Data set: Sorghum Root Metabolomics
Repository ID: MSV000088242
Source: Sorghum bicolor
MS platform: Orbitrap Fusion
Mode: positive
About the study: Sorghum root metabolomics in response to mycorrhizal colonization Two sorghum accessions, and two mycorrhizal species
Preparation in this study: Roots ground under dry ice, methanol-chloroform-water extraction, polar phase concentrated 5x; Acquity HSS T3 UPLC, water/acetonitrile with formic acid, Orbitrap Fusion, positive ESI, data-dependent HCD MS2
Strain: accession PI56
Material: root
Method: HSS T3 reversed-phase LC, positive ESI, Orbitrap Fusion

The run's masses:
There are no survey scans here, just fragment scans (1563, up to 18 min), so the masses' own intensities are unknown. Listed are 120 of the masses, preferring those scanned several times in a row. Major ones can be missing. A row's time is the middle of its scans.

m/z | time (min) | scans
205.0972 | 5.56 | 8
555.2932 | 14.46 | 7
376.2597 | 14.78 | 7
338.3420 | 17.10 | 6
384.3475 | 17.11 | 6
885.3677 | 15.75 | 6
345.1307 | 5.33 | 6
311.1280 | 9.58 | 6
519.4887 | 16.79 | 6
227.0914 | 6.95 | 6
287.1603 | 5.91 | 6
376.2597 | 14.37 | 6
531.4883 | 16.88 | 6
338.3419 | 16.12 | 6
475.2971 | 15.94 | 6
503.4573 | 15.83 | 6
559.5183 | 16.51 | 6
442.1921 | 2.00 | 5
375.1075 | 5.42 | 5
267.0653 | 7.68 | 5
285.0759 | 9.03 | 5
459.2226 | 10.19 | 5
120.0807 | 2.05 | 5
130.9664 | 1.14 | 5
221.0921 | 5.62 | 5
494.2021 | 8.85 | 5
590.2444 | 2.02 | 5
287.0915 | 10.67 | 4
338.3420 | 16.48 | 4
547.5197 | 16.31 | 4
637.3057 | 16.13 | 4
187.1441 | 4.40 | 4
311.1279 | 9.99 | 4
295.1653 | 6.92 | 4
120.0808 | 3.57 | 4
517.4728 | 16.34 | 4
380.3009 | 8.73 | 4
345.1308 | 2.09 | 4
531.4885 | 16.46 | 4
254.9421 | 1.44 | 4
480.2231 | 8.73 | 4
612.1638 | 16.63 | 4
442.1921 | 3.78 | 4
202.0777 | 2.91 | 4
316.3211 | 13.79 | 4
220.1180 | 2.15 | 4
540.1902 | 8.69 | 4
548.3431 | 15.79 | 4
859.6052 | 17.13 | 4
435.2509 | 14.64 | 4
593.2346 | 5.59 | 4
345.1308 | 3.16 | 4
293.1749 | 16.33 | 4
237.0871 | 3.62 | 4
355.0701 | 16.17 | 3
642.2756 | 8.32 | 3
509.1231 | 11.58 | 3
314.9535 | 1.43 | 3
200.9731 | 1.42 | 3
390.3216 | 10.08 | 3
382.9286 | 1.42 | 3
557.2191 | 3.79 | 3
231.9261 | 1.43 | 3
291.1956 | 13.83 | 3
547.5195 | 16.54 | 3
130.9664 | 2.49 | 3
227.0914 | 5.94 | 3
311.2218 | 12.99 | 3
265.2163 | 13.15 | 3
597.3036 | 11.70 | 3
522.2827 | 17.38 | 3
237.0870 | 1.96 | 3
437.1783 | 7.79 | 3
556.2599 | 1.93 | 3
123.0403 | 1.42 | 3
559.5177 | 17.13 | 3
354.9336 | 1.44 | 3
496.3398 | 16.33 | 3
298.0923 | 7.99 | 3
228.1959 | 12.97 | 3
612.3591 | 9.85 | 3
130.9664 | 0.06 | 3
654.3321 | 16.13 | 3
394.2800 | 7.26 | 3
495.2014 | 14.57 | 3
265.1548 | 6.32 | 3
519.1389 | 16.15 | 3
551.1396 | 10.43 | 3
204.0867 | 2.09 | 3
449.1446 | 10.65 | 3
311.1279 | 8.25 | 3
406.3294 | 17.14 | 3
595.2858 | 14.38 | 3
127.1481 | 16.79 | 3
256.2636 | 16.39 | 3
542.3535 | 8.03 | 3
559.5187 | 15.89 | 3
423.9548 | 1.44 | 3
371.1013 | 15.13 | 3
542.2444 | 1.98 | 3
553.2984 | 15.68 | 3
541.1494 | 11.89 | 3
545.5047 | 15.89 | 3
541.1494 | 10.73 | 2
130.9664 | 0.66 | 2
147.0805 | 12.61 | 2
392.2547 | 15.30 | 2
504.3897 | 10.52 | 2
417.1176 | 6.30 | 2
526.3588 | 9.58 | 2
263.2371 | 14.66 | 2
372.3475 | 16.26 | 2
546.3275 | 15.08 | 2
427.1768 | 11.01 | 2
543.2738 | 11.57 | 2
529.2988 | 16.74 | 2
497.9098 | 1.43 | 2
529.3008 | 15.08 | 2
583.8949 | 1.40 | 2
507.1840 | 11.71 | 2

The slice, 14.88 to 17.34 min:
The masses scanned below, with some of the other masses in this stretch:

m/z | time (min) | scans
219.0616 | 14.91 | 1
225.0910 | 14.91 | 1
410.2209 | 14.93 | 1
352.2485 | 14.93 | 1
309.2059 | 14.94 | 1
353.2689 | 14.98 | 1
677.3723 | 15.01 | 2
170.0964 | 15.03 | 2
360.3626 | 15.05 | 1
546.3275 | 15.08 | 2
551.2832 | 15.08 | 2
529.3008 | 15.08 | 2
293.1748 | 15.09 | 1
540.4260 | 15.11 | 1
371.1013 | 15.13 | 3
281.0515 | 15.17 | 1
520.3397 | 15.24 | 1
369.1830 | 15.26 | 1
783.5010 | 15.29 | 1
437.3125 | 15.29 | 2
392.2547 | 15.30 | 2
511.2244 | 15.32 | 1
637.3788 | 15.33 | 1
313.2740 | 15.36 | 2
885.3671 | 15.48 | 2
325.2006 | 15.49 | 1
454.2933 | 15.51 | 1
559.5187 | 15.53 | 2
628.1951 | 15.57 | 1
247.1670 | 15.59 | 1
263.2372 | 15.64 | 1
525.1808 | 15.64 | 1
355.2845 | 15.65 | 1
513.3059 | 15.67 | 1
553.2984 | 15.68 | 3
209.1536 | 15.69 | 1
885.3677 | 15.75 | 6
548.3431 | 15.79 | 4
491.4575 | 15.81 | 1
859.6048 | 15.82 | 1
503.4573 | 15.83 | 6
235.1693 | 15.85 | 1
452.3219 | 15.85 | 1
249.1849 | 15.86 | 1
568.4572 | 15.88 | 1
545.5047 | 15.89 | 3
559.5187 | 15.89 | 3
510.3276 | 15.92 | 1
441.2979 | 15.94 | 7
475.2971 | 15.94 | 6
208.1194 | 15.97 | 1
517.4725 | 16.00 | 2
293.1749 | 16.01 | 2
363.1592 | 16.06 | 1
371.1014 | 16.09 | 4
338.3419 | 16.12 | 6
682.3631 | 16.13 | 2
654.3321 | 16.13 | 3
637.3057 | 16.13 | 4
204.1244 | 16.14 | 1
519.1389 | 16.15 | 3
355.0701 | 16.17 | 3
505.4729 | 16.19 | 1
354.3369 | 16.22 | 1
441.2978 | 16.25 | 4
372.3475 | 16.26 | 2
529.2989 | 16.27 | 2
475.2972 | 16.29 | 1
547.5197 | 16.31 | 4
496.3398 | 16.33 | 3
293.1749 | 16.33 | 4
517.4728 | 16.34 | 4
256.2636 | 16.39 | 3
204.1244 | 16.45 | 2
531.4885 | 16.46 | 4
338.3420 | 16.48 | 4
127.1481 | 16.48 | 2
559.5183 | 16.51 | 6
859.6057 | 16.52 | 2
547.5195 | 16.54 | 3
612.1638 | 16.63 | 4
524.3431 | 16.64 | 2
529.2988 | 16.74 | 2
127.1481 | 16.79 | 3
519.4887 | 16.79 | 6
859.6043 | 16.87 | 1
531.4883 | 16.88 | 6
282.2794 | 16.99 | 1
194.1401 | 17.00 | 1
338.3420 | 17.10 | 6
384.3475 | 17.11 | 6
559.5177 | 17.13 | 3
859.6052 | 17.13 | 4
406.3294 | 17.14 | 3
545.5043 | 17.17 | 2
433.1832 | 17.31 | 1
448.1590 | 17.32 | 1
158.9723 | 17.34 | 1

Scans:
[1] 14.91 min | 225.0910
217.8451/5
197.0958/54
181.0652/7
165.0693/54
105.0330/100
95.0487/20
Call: Ion formula C15H13O2+; adduct and structure open. (p = 1.00).
Peak formulas, by exact mass: 197.0958 C14H13O+ (CO lost) | 165.0693 C13H9+ (C2H4O2 lost) | 105.0330 C7H5O+ (C8H8O lost) | 95.0487 C6H7O+ (C9H6O lost)
Ranked candidates for C15H14O3 [M+H-H2O]+: methyl 2-hydroxy-2,2-diphenylacetate, COC(=O)C(O)(c1ccccc1)c1ccccc1, p=12% | 2-hydroxy-2-methoxy-1,2-diphenylethanone, COC(O)(C(=O)c1ccccc1)c1ccccc1 (in silico), p=6% | not listed, p=82%

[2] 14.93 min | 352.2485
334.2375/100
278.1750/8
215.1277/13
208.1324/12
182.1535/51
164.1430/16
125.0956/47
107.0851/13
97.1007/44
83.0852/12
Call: Ion formula C20H34NO4+; adduct and structure open. (p = 0.99).
Peak formulas, by exact mass: 215.1277 C11H19O4+ (C9H15N lost) | 208.1324 C12H18NO2+ (C8H16O2 lost) | 182.1535 C11H20NO+ (C9H14O3 lost) | 164.1430 C11H18N+ (C9H16O4 lost) | 125.0956 C8H13O+ | 107.0851 C8H11+ | 97.1007 C7H13+ | 83.0852 C6H11+

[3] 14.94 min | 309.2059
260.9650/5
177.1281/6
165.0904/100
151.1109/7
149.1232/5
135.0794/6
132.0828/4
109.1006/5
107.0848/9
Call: Ion formula C18H29O4+; adduct and structure open. (p = 0.94).
Peak formulas, by exact mass: 165.0904 C10H13O2+ (C8H16O2 lost) | 151.1109 C10H15O+ (C8H14O3 lost) | 135.0794 C9H11O+ (C9H18O3 lost) | 109.1006 C8H13+ | 107.0848 C8H11+

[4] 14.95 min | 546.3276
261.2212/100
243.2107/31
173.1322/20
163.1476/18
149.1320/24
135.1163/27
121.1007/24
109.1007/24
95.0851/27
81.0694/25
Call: C27H48NO10+; most likely C27H44O10 as [M+NH4]+. No structure assigned. (p = 0.96). Likely class: Fatty Acyls.
Peak formulas, by exact mass: 243.2107 C18H27+ | 173.1322 C13H17+ | 163.1476 C12H19+ | 149.1320 C11H17+ | 135.1163 C10H15+ | 121.1007 C9H13+ | 109.1007 C8H13+ | 95.0851 C7H11+ | 81.0694 C6H9+

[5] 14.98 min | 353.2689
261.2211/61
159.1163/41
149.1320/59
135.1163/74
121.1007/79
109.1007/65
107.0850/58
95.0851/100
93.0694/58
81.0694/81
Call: Ion formula C21H37O4+; adduct and structure open. (p = 1.00). Likely class: Fatty Acyls. May be an in-source fragment.
Peak formulas, by exact mass: 261.2211 C18H29O+ (C3H8O3 lost) | 159.1163 C12H15+ | 149.1320 C11H17+ | 135.1163 C10H15+ | 121.1007 C9H13+ | 109.1007 C8H13+ | 107.0850 C8H11+ | 95.0851 C7H11+ | 93.0694 C7H9+ | 81.0694 C6H9+

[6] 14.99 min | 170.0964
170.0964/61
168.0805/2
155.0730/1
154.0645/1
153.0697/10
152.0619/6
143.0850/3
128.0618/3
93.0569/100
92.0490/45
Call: Ion formula C12H12N+; adduct and structure open. (p = 1.00). Likely class: Benzene and substituted derivatives.
Peak formulas, by exact mass: 170.0964 precursor | 153.0697 C12H9+ (NH3 lost) | 93.0569 C6H7N+• | 92.0490 C6H6N+ (C6H6 lost)

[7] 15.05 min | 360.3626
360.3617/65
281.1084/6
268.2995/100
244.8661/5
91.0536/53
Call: Ion formula C25H46N+; adduct and structure open. (p = 1.00).
Peak formulas, by exact mass: 360.3617 precursor | 268.2995 C18H38N+ (C7H8 lost) | 91.0536 C7H7+

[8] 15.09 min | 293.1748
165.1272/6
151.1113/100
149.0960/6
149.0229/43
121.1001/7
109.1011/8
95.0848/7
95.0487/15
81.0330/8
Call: C17H25O4+; most likely C17H24O4 as [M+H]+. No structure assigned. (p = 0.78).
Peak formulas, by exact mass: 165.1272 C11H17O+ (C6H8O3 lost) | 151.1113 C10H15O+ (C7H10O3 lost) | 149.0960 C10H13O+ (C7H12O3 lost) | 149.0229 C8H5O3+ (C9H20O lost) | 121.1001 C9H13+ (C8H12O4 lost) | 109.1011 C8H13+ (C9H12O4 lost) | 95.0848 C7H11+ (C10H14O4 lost) | 95.0487 C6H7O+ (C11H18O3 lost) | 81.0330 C5H5O+

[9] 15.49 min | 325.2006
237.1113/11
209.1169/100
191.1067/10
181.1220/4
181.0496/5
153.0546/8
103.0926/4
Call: C18H29O5+; most likely C18H28O5 as [M+H]+. No structure assigned. (p = 0.80).
Peak formulas, by exact mass: 237.1113 C13H17O4+ (C5H12O lost) | 209.1169 C12H17O3+ (C6H12O2 lost) | 191.1067 C12H15O2+ (C6H14O3 lost) | 181.1220 C11H17O2+ (C7H12O3 lost) | 181.0496 C9H9O4+ (C9H20O lost) | 153.0546 C8H9O3+ (C10H20O2 lost)

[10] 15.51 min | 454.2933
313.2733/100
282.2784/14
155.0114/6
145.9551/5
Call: Tentatively the lipid LPE 16:0 (C21H44NO7P, [M+H]+). (p = 0.58).
Peak formulas, by exact mass: 313.2733 C19H37O3+ (C2H8NO4P lost) | 282.2784 C18H36NO+ (C3H9O6P lost)

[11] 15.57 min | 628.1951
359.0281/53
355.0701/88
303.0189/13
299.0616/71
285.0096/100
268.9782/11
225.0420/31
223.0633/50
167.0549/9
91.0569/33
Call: Reads as siloxane background ion. (p = 0.95)

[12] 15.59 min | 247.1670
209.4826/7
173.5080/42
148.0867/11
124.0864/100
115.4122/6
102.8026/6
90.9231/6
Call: Ion formula probably C12H19N6+. This scan alone may not settle the call. (p = 0.76).
Peak formulas, by exact mass: 148.0867 C8H10N3+ (C4H9N3 lost) | 124.0864 C6H10N3+ (C6H9N3 lost)

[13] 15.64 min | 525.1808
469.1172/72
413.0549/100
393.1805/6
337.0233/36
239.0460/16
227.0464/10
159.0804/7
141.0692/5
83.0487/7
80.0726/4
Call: Ion formula probably C25H35O8P2+.

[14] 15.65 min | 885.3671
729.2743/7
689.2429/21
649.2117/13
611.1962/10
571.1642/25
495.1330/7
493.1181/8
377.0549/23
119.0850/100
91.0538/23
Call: Tentatively CC(C)(c1ccccc1)c1ccc(OP2(=O)OCC3(CO2)COP(=O)(Oc2ccc(C(C)(C)c4ccccc4)cc2C(C)(C)c2ccccc2)OC3)c(C(C)(C)c2ccccc2)c1 (C53H58O8P2, [M+H]+). (p = 0.58).
Peak formulas, by exact mass: 689.2429 C45H38O5P+ | 649.2117 C42H34O5P+ | 611.1962 C39H32O5P+ | 571.1642 C36H28O5P+ | 495.1330 C30H24O5P+ | 493.1181 C30H22O5P+ | 377.0549 C21H14O5P+ | 119.0850 C9H11+ | 91.0538 C7H7+
Ranked candidates for C53H58O8P2 [M+H]+: CC(C)(c1ccccc1)c1ccc(OP2(=O)OCC3(CO2)COP(=O)(Oc2ccc(C(C)(C)c4ccccc4)cc2C(C)(C)c2ccccc2)OC3)c(C(C)(C)c2ccccc2)c1, p=58% | not listed, p=42%

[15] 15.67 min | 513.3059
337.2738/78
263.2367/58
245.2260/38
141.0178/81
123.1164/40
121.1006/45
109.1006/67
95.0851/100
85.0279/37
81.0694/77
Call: [M+H-H2O]+ of C27H46O10; a weak lead is CCCCCCCCC=CCCCCCCCC(=O)OCC(O)COC(=O)CC(O)(CC(=O)O)C(=O)O or something close to it. (p = 0.51).
Peak formulas, by exact mass: 263.2367 C18H31O+ | 245.2260 C18H29+ | 141.0178 C6H5O4+ | 123.1164 C9H15+ | 121.1006 C9H13+ | 109.1006 C8H13+ | 95.0851 C7H11+ | 85.0279 C4H5O2+ | 81.0694 C6H9+

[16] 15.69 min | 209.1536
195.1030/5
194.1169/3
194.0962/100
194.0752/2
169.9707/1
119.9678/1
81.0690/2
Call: Ion formula probably C13H21O2+. May be an in-source fragment. Much of the strong signal is not assigned to this ion.

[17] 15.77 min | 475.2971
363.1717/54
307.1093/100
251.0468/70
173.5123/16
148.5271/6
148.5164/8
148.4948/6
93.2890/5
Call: C28H44O4P+; most likely C28H43O4P as [M+H]+. No structure assigned.

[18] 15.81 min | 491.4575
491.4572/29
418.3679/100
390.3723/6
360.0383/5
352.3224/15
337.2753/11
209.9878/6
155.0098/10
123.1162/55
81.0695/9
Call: C31H59N2O2+; most likely C31H58N2O2 as [M+H]+. No structure assigned.

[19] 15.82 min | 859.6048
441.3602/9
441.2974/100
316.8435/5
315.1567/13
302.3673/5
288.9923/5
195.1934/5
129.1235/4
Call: [2M+Na]+ of C26H42O4; a weak lead is Diisononyl phthalate, CC(C)CCCCCCOC(=O)c1ccccc1C(=O)OCCCCCCC(C)C or something close to it. (p = 0.58). Likely class: Benzene and substituted derivatives. Another ion of the same compound would help confirm this.
Peak formulas, by exact mass: 441.2974 C28H41O4+

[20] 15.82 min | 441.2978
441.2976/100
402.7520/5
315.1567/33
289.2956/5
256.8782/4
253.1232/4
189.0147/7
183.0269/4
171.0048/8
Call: Ion formula C26H42NaO4+; adduct and structure open.

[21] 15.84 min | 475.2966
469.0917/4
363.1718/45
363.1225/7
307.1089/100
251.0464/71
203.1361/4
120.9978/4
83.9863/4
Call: C28H44O4P+; most likely C28H43O4P as [M+H]+. No structure assigned. (p = 0.86).
Peak formulas, by exact mass: 307.1089 C16H20O4P+ (C12H24 lost) | 251.0464 C12H12O4P+

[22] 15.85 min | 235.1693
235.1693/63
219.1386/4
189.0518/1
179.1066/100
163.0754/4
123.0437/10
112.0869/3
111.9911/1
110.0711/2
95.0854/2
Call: [M+H]+ of C15H22O2, probably 3,5-Ditert-butyl-4-hydroxybenzaldehyde, CC(C)(C)c1cc(C=O)cc(C(C)(C)C)c1O. (p = 0.90).
Peak formulas, by exact mass: 235.1693 precursor | 179.1066 C11H15O2+ (*c1cc(C=O)cc(C(C)(C)C)c1O) | 123.0437 C7H7O2+ (C8H16 lost)
Ranked candidates for C15H22O2 [M+H]+: 3,5-Ditert-butyl-4-hydroxybenzaldehyde, CC(C)(C)c1cc(C=O)cc(C(C)(C)C)c1O, p=90% | 3,5-Di-tert-butylsalicylaldehyde, CC(C)(C)c1cc(C=O)c(O)c(C(C)(C)C)c1, p=5% | not listed, p=5%

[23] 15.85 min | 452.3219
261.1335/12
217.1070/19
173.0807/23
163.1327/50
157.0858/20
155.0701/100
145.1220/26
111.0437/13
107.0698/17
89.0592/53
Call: [M+NH4]+ of C22H42O8, probably Bis[2-(2-butoxyethoxy)ethyl] hexandioate, CCCCOCCOCCOC(=O)CCCCC(=O)OCCOCCOCCCC. (p = 0.71).
Peak formulas, by exact mass: 217.1070 C10H17O5+ | 173.0807 C8H13O4+ | 163.1327 C8H19O3+ (*OCCOCCOCCCC) | 157.0858 C8H13O3+ | 155.0701 C8H11O3+ | 145.1220 C8H17O2+ (*CCOCCOCCCC) | 111.0437 C6H7O2+ | 107.0698 C4H11O3+ | 89.0592 C4H9O2+
Ranked candidates for C22H42O8 [M+NH4]+: Bis[2-(2-butoxyethoxy)ethyl] hexandioate, CCCCOCCOCCOC(=O)CCCCC(=O)OCCOCCOCCCC, p=71% | bis[2-(2-butoxyethoxy)ethyl] 2-propylpropanedioate, CCCCOCCOCCOC(=O)C(CCC)C(=O)OCCOCCOCCCC, p=3% | not listed, p=26%

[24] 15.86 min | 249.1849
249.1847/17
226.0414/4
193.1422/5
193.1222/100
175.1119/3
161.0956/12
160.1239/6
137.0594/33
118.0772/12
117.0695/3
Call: [M+H]+ of C16H24O2, probably 3',5'-Bis(tert-butyl)-4'-hydroxyacetophenone, CC(=O)c1cc(C(C)(C)C)c(O)c(C(C)(C)C)c1. (p = 0.82).
Peak formulas, by exact mass: 249.1847 precursor | 193.1222 C12H17O2+ (*c1cc(C(C)=O)cc(C(C)(C)C)c1O) | 161.0956 C11H13O+ (C5H12O lost) | 137.0594 C8H9O2+ (C8H16 lost) | 118.0772 C9H10+•
Ranked candidates for C16H24O2 [M+H]+: 3',5'-Bis(tert-butyl)-4'-hydroxyacetophenone, CC(=O)c1cc(C(C)(C)C)c(O)c(C(C)(C)C)c1, p=82% | 1-(3,5-dibutyl-4-hydroxyphenyl)ethanone, CCCCc1cc(C(C)=O)cc(CCCC)c1O, p=4% | not listed, p=14%

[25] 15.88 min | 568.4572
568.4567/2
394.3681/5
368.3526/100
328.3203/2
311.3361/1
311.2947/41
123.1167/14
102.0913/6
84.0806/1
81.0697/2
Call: Ion formula C33H62NO6+; adduct and structure open.

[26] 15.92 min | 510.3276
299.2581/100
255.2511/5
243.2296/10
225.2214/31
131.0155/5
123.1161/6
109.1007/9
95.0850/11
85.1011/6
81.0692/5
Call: C24H48NO10+; most likely C24H44O10 as [M+NH4]+. No structure assigned.

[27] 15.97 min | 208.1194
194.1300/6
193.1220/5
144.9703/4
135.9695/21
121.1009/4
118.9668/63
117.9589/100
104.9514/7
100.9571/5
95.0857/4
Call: Reads as inorganic or metal-containing ion. (p = 0.80)

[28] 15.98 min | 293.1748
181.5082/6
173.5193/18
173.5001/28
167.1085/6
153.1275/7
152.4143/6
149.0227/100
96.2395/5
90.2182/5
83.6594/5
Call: C17H25O4+; most likely C17H24O4 as [M+H]+. No structure assigned. (p = 0.79). Likely class: Benzene and substituted derivatives.
Peak formulas, by exact mass: 153.1275 C10H17O+ (C7H8O3 lost) | 149.0227 C8H5O3+ (C9H20O lost)
Ranked candidates for C17H24O4 [M+H]+: monoisononyl phthalate, CC(C)CCCCCCOC(=O)c1ccccc1C(=O)O, p=13% | 2-nonoxycarbonylbenzoic acid, CCCCCCCCCOC(=O)c1ccccc1C(=O)O, p=4% | not listed, p=83%

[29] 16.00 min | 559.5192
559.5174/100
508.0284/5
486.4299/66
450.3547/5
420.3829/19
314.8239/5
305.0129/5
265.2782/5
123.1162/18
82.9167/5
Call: Ion formula probably C34H68N2NaO2+. Another ion of the same compound would help confirm this.

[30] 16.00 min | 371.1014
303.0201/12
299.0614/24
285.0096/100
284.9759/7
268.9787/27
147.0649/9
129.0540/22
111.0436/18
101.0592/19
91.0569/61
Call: Reads as siloxane background ion. (p = 0.95)

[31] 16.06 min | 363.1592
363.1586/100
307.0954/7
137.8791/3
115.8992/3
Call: Ion formula probably C23H23O4+. (p = 0.81).
Peak formulas, by exact mass: 363.1586 precursor | 307.0954 C19H15O4+ (C4H8 lost)

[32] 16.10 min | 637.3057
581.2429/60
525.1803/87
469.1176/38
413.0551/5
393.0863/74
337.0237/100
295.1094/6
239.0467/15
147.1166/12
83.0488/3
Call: Tentatively CC(C)(C)c1ccc(OP2(=O)OCC3(CO2)COP(=O)(Oc2ccc(C(C)(C)C)cc2C(C)(C)C)OC3)c(C(C)(C)C)c1 (C33H50O8P2, [M+H]+).

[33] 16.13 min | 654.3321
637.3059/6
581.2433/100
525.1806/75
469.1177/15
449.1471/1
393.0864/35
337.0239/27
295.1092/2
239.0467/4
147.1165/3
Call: Appears at about the same time as scan 32, and the two masses fit one molecule, C33H50O8P2, as [M+H]+ there and [M+NH4]+ here. That would make the ion C33H54NO8P2+.

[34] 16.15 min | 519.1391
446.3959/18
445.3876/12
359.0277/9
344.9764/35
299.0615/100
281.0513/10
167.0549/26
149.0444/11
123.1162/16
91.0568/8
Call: Reads as siloxane background ion. (p = 0.95)

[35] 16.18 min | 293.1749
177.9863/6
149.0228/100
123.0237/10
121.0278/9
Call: C17H25O4+; most likely C17H24O4 as [M+H]+. No structure assigned. (p = 0.89). Likely class: Benzene and substituted derivatives.
Peak formulas, by exact mass: 149.0228 C8H5O3+ (C9H20O lost) | 121.0278 C7H5O2+ (C10H20O2 lost)
Ranked candidates for C17H24O4 [M+H]+: monoisononyl phthalate, CC(C)CCCCCCOC(=O)c1ccccc1C(=O)O, p=28% | 2-nonoxycarbonylbenzoic acid, CCCCCCCCCOC(=O)c1ccccc1C(=O)O, p=8% | 1-O-butyl 2-O-pentyl benzene-1,2-dicarboxylate, CCCCCOC(=O)c1ccccc1C(=O)OCCCC, p=3% | not listed, p=61%

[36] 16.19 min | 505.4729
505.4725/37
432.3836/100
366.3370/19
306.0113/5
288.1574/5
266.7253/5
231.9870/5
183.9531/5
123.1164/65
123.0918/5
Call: C32H61N2O2+; most likely C32H60N2O2 as [M+H]+. No structure assigned.

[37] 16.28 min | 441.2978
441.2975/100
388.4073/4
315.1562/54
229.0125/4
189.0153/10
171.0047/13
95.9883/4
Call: [M+Na]+ of C26H42O4; a weak lead is Diisononyl phthalate, CC(C)CCCCCCOC(=O)c1ccccc1C(=O)OCCCCCCC(C)C or something close to it. (p = 0.63). Likely class: Benzene and substituted derivatives.
Peak formulas, by exact mass: 441.2975 precursor | 315.1562 C17H24NaO4+ (C9H18 lost) | 189.0153 C8H6NaO4+

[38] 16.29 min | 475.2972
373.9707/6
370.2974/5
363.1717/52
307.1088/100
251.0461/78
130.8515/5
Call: Tentatively bis(2,4-ditert-butylphenyl) hydrogen phosphate, CC(C)(C)c1ccc(OP(=O)(O)Oc2ccc(C(C)(C)C)cc2C(C)(C)C)c(C(C)(C)C)c1 (C28H43O4P, [M+H]+). (p = 0.57).
Peak formulas, by exact mass: 307.1088 C16H20O4P+ (C12H24 lost) | 251.0461 C12H12O4P+
Ranked candidates for C28H43O4P [M+H]+: bis(2,4-ditert-butylphenyl) hydrogen phosphate, CC(C)(C)c1ccc(OP(=O)(O)Oc2ccc(C(C)(C)C)cc2C(C)(C)C)c(C(C)(C)C)c1, p=57% | not listed, p=43%

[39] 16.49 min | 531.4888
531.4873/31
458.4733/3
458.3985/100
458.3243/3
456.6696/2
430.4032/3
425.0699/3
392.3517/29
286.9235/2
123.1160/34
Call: Formula C34H62N2O2 ([M+H]+), rings plus double bonds: 5. No structure assigned.
Peak formulas, by exact mass: 531.4873 precursor | 458.3985 C30H52NO2+ (C4H11N lost) | 392.3517 C25H46NO2+ (C9H17N lost) | 123.1160 C9H15+

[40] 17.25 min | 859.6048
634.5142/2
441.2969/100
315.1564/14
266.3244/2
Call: [2M+Na]+ of C26H42O4; a weak lead is Diisononyl phthalate, CC(C)CCCCCCOC(=O)c1ccccc1C(=O)OCCCCCCC(C)C or something close to it. (p = 0.56) Likely class: Benzene and substituted derivatives. Another ion of the same compound would help confirm this.

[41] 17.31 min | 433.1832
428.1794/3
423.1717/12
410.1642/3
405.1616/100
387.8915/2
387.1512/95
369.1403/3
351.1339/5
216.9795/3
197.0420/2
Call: No annotation.

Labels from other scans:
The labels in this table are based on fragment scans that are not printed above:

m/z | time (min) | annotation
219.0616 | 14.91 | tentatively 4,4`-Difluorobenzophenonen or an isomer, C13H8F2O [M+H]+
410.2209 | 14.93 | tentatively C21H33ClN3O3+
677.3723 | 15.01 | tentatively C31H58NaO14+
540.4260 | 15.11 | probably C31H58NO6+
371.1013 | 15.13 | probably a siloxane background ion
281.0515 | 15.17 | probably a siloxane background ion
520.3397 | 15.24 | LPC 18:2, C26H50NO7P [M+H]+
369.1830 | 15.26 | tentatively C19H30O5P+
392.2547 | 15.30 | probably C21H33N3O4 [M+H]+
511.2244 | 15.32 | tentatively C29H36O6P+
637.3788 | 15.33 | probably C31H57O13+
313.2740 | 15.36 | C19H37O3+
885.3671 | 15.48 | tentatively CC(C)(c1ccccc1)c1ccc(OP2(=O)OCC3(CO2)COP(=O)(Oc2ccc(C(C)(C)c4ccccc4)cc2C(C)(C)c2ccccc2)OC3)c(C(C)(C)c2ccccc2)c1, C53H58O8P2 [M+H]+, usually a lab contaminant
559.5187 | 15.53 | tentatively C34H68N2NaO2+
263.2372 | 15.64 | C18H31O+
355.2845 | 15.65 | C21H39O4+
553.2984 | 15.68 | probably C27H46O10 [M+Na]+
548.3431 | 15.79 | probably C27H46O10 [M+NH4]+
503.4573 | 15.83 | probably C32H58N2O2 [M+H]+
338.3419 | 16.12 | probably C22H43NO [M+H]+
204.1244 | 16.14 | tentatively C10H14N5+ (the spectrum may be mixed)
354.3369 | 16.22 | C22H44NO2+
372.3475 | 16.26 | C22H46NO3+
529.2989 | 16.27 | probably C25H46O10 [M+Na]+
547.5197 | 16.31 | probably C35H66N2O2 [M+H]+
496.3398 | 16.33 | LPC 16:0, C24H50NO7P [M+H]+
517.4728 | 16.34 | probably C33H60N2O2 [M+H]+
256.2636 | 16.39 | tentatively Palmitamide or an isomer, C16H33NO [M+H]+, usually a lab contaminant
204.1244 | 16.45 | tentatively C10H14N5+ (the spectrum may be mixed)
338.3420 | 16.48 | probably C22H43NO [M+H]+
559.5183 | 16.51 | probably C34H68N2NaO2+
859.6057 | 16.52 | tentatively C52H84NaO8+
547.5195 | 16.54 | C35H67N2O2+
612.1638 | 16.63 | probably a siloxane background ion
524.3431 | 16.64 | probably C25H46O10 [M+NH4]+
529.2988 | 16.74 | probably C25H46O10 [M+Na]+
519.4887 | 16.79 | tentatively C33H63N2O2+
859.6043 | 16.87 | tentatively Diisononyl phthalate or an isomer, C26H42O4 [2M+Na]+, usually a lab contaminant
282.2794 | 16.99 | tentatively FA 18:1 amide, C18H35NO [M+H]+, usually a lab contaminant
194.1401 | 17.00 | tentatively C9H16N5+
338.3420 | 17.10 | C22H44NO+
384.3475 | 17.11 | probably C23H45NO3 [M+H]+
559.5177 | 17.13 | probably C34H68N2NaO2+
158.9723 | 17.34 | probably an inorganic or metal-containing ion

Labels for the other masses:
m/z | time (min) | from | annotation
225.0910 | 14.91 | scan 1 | C15H13O2+
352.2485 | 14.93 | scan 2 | C20H34NO4+
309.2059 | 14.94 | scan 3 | C18H29O4+
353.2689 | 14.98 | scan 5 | C21H37O4+
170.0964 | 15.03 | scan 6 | C12H12N+
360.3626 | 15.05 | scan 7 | C25H46N+
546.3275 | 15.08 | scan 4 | probably C27H44O10 [M+NH4]+
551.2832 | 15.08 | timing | probably [M+Na]+ of the molecule that gives 546.3275 (C27H44O10)
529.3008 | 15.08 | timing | probably [M+H]+ of the molecule that gives 546.3275 (C27H44O10)
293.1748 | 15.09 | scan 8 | probably C17H24O4 [M+H]+
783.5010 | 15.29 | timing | probably [2M+H]+ of the molecule that gives 392.2547 (C21H33N3O4)
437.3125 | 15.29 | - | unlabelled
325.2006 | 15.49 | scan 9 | probably C18H28O5 [M+H]+
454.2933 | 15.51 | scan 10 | tentatively LPE 16:0, C21H44NO7P [M+H]+
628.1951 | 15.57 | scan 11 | probably a siloxane background ion
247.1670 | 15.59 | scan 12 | tentatively C12H19N6+
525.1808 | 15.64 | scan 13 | tentatively C25H35O8P2+
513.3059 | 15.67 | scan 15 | tentatively CCCCCCCCC=CCCCCCCCC(=O)OCC(O)COC(=O)CC(O)(CC(=O)O)C(=O)O or an isomer, C27H46O10 [M+H-H2O]+
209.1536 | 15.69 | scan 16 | tentatively C13H21O2+ (the spectrum may be mixed)
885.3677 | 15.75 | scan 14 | tentatively CC(C)(c1ccccc1)c1ccc(OP2(=O)OCC3(CO2)COP(=O)(Oc2ccc(C(C)(C)c4ccccc4)cc2C(C)(C)c2ccccc2)OC3)c(C(C)(C)c2ccccc2)c1, C53H58O8P2 [M+H]+, usually a lab contaminant
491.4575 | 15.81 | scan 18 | probably C31H58N2O2 [M+H]+
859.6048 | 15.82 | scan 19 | tentatively Diisononyl phthalate or an isomer, C26H42O4 [2M+Na]+, usually a lab contaminant
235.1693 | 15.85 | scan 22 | likely 3,5-Ditert-butyl-4-hydroxybenzaldehyde, C15H22O2 [M+H]+, usually a lab contaminant
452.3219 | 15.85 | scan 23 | likely Bis[2-(2-butoxyethoxy)ethyl] hexandioate, C22H42O8 [M+NH4]+, usually a lab contaminant
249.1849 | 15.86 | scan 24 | likely 3',5'-Bis(tert-butyl)-4'-hydroxyacetophenone, C16H24O2 [M+H]+, usually a lab contaminant
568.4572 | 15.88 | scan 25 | probably C33H62NO6+
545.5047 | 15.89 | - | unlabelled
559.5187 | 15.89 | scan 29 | tentatively C34H68N2NaO2+
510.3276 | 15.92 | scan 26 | probably C24H44O10 [M+NH4]+
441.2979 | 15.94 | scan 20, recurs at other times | probably C26H42NaO4+ (perhaps background, or a peak's tail)
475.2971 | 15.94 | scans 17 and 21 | probably C28H43O4P [M+H]+
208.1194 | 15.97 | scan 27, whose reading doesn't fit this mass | unlabelled
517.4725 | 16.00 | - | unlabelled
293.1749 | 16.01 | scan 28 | probably C17H24O4 [M+H]+
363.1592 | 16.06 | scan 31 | tentatively C23H23O4+
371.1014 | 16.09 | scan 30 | probably a siloxane background ion
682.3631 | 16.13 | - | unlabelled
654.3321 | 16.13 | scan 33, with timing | probably [M+NH4]+ of the molecule that gives 637.3057 (C33H50O8P2), usually a lab contaminant
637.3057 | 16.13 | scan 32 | tentatively CC(C)(C)c1ccc(OP2(=O)OCC3(CO2)COP(=O)(Oc2ccc(C(C)(C)C)cc2C(C)(C)C)OC3)c(C(C)(C)C)c1, C33H50O8P2 [M+H]+, usually a lab contaminant
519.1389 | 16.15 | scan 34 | probably a siloxane background ion
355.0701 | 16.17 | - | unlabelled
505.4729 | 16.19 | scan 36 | probably C32H60N2O2 [M+H]+
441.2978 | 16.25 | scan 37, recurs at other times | tentatively Diisononyl phthalate or an isomer, C26H42O4 [M+Na]+, usually a lab contaminant (perhaps background, or a peak's tail)
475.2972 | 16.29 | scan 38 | tentatively bis(2,4-ditert-butylphenyl) hydrogen phosphate, C28H43O4P [M+H]+, usually a lab contaminant
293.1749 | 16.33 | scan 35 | probably C17H24O4 [M+H]+
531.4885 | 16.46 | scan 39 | probably C34H62N2O2 [M+H]+
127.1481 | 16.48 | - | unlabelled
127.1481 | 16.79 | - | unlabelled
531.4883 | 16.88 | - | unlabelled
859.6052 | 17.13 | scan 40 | tentatively Diisononyl phthalate or an isomer, C26H42O4 [2M+Na]+, usually a lab contaminant
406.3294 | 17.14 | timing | probably [M+Na]+ of the molecule that gives 384.3475 (C23H45NO3)
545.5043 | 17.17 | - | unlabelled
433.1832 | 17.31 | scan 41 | unlabelled
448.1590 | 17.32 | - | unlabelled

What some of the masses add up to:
- At 15.08 min, 3 masses probably come from one molecule, C27H44O10: 546.3275 [M+NH4]+, 529.3008 [M+H]+ and 551.2832 [M+Na]+.
- At 15.30 min, 2 masses probably come from one molecule, C21H33N3O4: 392.2547 [M+H]+ and 783.5010 [2M+H]+.
- At 16.13 min, 2 masses probably come from one molecule, tentatively CC(C)(C)c1ccc(OP2(=O)OCC3(CO2)COP(=O)(Oc2ccc(C(C)(C)C)cc2C(C)(C)C)OC3)c(C(C)(C)C)c1 (C33H50O8P2), usually a lab contaminant: 637.3057 [M+H]+ and 654.3321 [M+NH4]+.
- At 17.11 min, 2 masses probably come from one molecule, C23H45NO3: 384.3475 [M+H]+ and 406.3294 [M+Na]+.